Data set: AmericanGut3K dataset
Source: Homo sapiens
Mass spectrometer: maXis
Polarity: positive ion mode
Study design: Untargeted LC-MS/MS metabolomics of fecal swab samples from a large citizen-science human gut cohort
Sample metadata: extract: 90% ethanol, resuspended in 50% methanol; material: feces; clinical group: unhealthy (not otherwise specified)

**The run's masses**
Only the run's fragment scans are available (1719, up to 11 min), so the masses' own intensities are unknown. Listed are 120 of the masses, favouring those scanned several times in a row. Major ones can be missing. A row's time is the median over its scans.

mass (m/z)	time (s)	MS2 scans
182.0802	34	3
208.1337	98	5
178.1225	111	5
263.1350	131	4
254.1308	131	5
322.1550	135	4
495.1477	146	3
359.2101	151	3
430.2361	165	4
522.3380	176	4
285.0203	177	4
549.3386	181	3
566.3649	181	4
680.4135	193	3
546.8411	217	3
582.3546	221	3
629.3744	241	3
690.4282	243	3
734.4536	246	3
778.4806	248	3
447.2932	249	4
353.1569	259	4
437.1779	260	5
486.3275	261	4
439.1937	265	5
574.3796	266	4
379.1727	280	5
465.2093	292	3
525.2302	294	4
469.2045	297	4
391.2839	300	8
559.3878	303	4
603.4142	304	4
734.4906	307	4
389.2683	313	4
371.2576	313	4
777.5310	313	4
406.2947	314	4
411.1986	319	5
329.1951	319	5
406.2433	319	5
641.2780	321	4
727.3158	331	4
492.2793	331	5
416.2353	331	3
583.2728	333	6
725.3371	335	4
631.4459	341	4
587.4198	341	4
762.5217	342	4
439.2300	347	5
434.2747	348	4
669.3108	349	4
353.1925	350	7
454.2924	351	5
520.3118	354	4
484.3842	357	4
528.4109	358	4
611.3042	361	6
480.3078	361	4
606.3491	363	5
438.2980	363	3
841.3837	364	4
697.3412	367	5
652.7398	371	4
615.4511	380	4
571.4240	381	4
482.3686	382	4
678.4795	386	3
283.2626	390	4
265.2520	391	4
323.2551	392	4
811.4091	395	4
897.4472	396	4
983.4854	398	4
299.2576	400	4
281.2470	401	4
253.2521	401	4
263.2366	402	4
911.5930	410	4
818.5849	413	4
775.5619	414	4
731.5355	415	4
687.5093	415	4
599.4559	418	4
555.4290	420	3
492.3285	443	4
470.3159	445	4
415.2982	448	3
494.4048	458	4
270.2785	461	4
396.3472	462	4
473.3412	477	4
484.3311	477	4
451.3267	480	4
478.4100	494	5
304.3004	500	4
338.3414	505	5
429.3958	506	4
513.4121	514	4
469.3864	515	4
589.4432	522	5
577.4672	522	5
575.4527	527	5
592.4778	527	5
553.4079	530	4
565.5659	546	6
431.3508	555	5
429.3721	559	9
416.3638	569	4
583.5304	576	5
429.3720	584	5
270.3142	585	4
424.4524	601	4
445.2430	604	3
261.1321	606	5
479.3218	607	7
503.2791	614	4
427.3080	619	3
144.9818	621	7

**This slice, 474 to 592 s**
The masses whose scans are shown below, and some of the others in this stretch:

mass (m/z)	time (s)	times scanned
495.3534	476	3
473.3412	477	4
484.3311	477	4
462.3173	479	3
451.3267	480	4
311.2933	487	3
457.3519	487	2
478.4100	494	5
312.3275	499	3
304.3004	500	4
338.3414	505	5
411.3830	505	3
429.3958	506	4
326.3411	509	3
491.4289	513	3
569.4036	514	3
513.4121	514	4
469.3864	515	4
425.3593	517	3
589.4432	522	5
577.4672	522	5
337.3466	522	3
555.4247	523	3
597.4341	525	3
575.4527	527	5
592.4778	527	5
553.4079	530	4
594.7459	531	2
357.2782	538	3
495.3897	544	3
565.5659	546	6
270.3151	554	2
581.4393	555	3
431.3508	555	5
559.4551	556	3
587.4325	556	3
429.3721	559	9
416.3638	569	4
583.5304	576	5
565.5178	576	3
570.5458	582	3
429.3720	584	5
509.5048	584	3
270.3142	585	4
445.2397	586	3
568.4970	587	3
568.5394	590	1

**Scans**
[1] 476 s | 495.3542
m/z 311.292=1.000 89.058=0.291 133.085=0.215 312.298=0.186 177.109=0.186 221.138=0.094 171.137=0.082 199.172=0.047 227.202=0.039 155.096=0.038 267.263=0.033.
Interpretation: Tentative composition C24H52N2O6P+. A better scan would help confirm this. (p = 0.79).
Fragment ions: 311.292 = C20H39O2+; 171.137 = C10H19O2+

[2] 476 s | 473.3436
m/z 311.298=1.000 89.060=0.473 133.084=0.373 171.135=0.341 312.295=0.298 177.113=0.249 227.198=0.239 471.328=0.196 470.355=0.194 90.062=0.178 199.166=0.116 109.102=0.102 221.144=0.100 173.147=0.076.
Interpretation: Tentative composition C26H49O7+. A better scan would help confirm this.

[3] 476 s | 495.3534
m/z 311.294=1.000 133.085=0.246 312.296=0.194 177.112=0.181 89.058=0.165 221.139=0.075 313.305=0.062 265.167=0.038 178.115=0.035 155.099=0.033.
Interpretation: Tentative composition C24H52N2O6P+. A better scan would help confirm this. (p = 0.71).
Fragment ions: 311.294 = C20H39O2+

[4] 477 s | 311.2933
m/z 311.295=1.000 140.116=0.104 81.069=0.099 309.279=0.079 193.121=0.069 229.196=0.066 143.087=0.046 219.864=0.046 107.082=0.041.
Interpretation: The ion is C20H39O2+. A better scan would help confirm this.

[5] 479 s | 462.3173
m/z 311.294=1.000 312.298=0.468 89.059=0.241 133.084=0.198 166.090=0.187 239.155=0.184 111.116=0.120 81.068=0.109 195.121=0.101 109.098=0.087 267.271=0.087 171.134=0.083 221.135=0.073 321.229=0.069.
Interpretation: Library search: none. No formula scored well. Low-mass fragments fit 111.116 C8H15+, 89.059 C4H9O2+. Possible markers: 89.059 (polyethylene glycol unit).

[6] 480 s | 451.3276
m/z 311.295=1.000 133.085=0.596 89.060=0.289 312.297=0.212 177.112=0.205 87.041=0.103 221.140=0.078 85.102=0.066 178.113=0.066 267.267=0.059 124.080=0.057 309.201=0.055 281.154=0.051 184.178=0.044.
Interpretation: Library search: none. Ranked ion formulas (unconfirmed): C23H47O8+, score 0.38. Low-mass fragments fit 89.060 C4H9O2+, 85.102 C6H13+. Possible markers: 89.060 (polyethylene glycol unit).

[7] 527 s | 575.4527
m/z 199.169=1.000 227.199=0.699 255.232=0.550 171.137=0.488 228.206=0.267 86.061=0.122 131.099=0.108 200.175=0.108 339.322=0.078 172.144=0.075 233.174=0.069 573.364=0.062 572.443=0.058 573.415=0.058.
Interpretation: Tentative composition C32H63O8+. (p = 0.64).
Fragment ions: 255.232 = C16H31O2+; 233.174 = C12H25O4+; 227.199 = C14H27O2+; 199.169 = C12H23O2+; 171.137 = C10H19O2+
Ranked candidates for C32H62O8 [M+H]+: CCCCCCCCCCCCCC(=O)OCCOCCOCCOCCOCCOC(=O)CCCCCCC (in silico), p=16%; something else, p=84%

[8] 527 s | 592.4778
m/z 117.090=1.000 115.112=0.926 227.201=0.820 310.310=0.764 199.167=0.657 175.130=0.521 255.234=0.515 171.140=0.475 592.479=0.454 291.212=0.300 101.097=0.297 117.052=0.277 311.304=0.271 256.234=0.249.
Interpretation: Tentative composition C32H66NO8+. A better scan would help confirm this.

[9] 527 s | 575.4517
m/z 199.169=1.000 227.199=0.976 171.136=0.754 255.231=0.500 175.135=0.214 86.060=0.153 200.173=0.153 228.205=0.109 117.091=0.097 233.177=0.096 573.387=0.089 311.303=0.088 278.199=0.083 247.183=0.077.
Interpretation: The ion is C32H63O8+. A better scan would help confirm this. (p = 0.92).
Fragment ions: 255.231 = C16H31O2+; 227.199 = C14H27O2+; 199.169 = C12H23O2+; 171.136 = C10H19O2+; 117.091 = C6H13O2+
Ranked candidates for C32H62O8 [M+H]+: CCCCCCCCCCCC(=O)OCCOCCOCCOCCOCCOC(=O)CCCCCCCCC, p=10%; something else, p=90%

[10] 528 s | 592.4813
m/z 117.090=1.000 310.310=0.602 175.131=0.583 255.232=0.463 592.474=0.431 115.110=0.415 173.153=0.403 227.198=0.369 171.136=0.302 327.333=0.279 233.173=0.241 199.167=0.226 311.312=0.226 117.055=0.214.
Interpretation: Tentative composition C32H66NO8+. A better scan would help confirm this.

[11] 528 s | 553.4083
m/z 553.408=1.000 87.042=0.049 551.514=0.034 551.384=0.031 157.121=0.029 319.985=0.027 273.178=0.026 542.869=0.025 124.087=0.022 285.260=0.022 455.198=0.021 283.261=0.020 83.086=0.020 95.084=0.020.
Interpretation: Tentative composition C30H58NaO7+. This ion alone may not settle the call.

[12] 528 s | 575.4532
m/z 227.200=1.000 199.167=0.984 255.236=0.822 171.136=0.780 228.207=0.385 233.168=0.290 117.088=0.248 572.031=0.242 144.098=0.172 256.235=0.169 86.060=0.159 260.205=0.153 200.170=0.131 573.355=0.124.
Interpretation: Tentative composition C32H63O8+. A better scan would help confirm this. Much of the strong signal is not assigned to this ion.

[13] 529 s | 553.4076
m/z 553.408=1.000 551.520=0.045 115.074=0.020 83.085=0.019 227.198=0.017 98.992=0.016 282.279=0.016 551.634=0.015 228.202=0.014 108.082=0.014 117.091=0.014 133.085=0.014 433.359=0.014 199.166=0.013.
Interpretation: Tentative composition C30H58NaO7+. This ion alone may not settle the call.

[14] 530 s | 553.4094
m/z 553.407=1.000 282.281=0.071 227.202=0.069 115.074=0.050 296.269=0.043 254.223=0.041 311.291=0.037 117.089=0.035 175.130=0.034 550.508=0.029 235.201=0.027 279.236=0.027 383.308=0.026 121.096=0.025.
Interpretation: Tentative composition C30H58NaO7+. This ion alone may not settle the call.

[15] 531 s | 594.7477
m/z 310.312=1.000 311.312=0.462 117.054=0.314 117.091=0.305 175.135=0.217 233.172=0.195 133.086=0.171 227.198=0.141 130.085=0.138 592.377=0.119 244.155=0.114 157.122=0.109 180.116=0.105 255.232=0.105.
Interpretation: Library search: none. No formula scored well. Low-mass fragments fit 133.086 C6H13O3+, 117.091 C6H13O2+, 117.054 C5H9O3+. Possible markers: 133.086 (polyethylene glycol unit).

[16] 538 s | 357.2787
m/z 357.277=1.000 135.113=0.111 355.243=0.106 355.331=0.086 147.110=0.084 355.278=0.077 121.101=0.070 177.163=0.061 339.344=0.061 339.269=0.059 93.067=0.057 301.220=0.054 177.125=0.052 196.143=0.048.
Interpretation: Tentative composition C24H37O2+.

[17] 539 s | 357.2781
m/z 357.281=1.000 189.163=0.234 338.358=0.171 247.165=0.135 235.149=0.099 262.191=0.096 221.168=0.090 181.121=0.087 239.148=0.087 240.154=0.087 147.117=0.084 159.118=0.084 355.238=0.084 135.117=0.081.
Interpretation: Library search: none. No formula scored well. Low-mass fragments fit 159.118 C12H15+, 147.117 C11H15+, 135.117 C10H15+.

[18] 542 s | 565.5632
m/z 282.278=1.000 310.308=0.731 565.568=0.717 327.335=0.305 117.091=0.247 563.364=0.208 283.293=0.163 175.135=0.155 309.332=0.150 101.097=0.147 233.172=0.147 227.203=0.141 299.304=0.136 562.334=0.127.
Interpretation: [M+H]+ of C36H72N2O2; probably N-[2-(hexadecanoylamino)ethyl]octadecanamide, CCCCCCCCCCCCCCCCCC(=O)NCCNC(=O)CCCCCCCCCCCCCCC or a near isomer. A better scan would help confirm this. (p = 0.73).
Fragment ions: 565.568 = precursor; 327.335 = C20H43N2O+; 310.308 = C20H40NO+; 299.304 = C18H39N2O+; 282.278 = C18H36NO+; 175.135 = C12H17N+•; 117.091 = C6H13O2+; 101.097 = C6H13O+

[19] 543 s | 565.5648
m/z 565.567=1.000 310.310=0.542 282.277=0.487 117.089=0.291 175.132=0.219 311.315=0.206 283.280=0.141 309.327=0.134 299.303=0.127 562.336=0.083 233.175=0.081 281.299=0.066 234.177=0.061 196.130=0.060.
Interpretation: The ion is C36H73N2O2+. A better scan would help confirm this.

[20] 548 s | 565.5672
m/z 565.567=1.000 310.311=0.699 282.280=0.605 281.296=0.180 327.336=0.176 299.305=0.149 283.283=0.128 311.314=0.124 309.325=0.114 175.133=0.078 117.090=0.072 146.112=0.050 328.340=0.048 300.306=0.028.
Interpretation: [M+H]+ of C36H72N2O2; probably N-[2-(hexadecanoylamino)ethyl]octadecanamide, CCCCCCCCCCCCCCCCCC(=O)NCCNC(=O)CCCCCCCCCCCCCCC or a near isomer. (p = 0.72).
Fragment ions: 565.567 = precursor; 327.336 = C20H43N2O+; 310.311 = C20H40NO+; 309.325 = C20H41N2+; 299.305 = C18H39N2O+; 282.280 = C18H36NO+; 281.296 = C18H37N2+; 117.090 = C6H13O2+

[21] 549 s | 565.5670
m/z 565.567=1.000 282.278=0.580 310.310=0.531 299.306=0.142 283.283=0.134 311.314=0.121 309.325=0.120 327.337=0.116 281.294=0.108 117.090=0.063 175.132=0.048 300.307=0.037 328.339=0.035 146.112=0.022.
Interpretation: [M+H]+ of C36H72N2O2; probably N-[2-(hexadecanoylamino)ethyl]octadecanamide, CCCCCCCCCCCCCCCCCC(=O)NCCNC(=O)CCCCCCCCCCCCCCC or a near isomer. (p = 0.73).
Fragment ions: 565.567 = precursor; 327.337 = C20H43N2O+; 310.310 = C20H40NO+; 309.325 = C20H41N2+; 299.306 = C18H39N2O+; 282.278 = C18H36NO+; 281.294 = C18H37N2+; 117.090 = C6H13O2+

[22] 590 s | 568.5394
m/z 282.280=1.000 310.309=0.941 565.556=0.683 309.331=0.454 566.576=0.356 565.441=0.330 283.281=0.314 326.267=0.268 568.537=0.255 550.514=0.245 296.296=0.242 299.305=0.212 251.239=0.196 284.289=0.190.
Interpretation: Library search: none. No formula scored well.

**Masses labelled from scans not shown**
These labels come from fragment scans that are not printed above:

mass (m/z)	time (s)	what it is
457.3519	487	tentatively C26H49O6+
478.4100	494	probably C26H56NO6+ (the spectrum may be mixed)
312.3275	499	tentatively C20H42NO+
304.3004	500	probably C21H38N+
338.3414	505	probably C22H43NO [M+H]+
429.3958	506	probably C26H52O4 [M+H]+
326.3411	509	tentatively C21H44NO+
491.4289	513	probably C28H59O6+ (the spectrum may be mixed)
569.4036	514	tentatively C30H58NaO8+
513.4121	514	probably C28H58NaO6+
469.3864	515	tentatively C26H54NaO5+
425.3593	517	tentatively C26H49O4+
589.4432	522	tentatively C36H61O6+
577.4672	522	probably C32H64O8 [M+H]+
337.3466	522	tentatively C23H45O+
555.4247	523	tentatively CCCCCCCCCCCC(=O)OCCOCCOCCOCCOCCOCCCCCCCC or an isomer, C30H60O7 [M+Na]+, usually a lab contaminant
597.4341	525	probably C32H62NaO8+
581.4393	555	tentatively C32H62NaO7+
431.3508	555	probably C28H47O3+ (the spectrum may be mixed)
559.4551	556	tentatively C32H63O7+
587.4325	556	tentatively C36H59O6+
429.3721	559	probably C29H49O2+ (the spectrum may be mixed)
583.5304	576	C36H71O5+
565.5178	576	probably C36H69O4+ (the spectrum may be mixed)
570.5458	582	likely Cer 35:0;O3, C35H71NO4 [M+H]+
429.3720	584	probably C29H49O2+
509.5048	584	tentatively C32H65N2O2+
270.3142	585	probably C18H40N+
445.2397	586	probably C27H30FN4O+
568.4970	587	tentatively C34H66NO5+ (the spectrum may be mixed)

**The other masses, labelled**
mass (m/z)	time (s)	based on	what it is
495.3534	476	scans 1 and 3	tentatively C24H52N2O6P+
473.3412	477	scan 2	tentatively C26H49O7+
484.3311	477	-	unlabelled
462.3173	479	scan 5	unlabelled
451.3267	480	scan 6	unlabelled
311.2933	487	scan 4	probably C20H39O2+
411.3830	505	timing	probably [M+H-H2O]+ of the molecule that gives 429.3958 (C26H52O4)
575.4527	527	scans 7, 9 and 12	tentatively C32H63O8+
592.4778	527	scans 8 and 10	tentatively C32H66NO8+
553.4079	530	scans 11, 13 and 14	tentatively C30H58NaO7+
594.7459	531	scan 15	unlabelled
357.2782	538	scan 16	tentatively C24H37O2+
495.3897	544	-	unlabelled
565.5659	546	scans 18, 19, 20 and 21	likely N-[2-(hexadecanoylamino)ethyl]octadecanamide or an isomer, C36H72N2O2 [M+H]+, usually a lab contaminant
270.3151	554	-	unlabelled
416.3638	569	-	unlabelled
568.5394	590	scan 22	unlabelled

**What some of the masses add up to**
- At 506 s, 2 masses probably come from one molecule, C26H52O4: 429.3958 [M+H]+ and 411.3830 [M+H-H2O]+.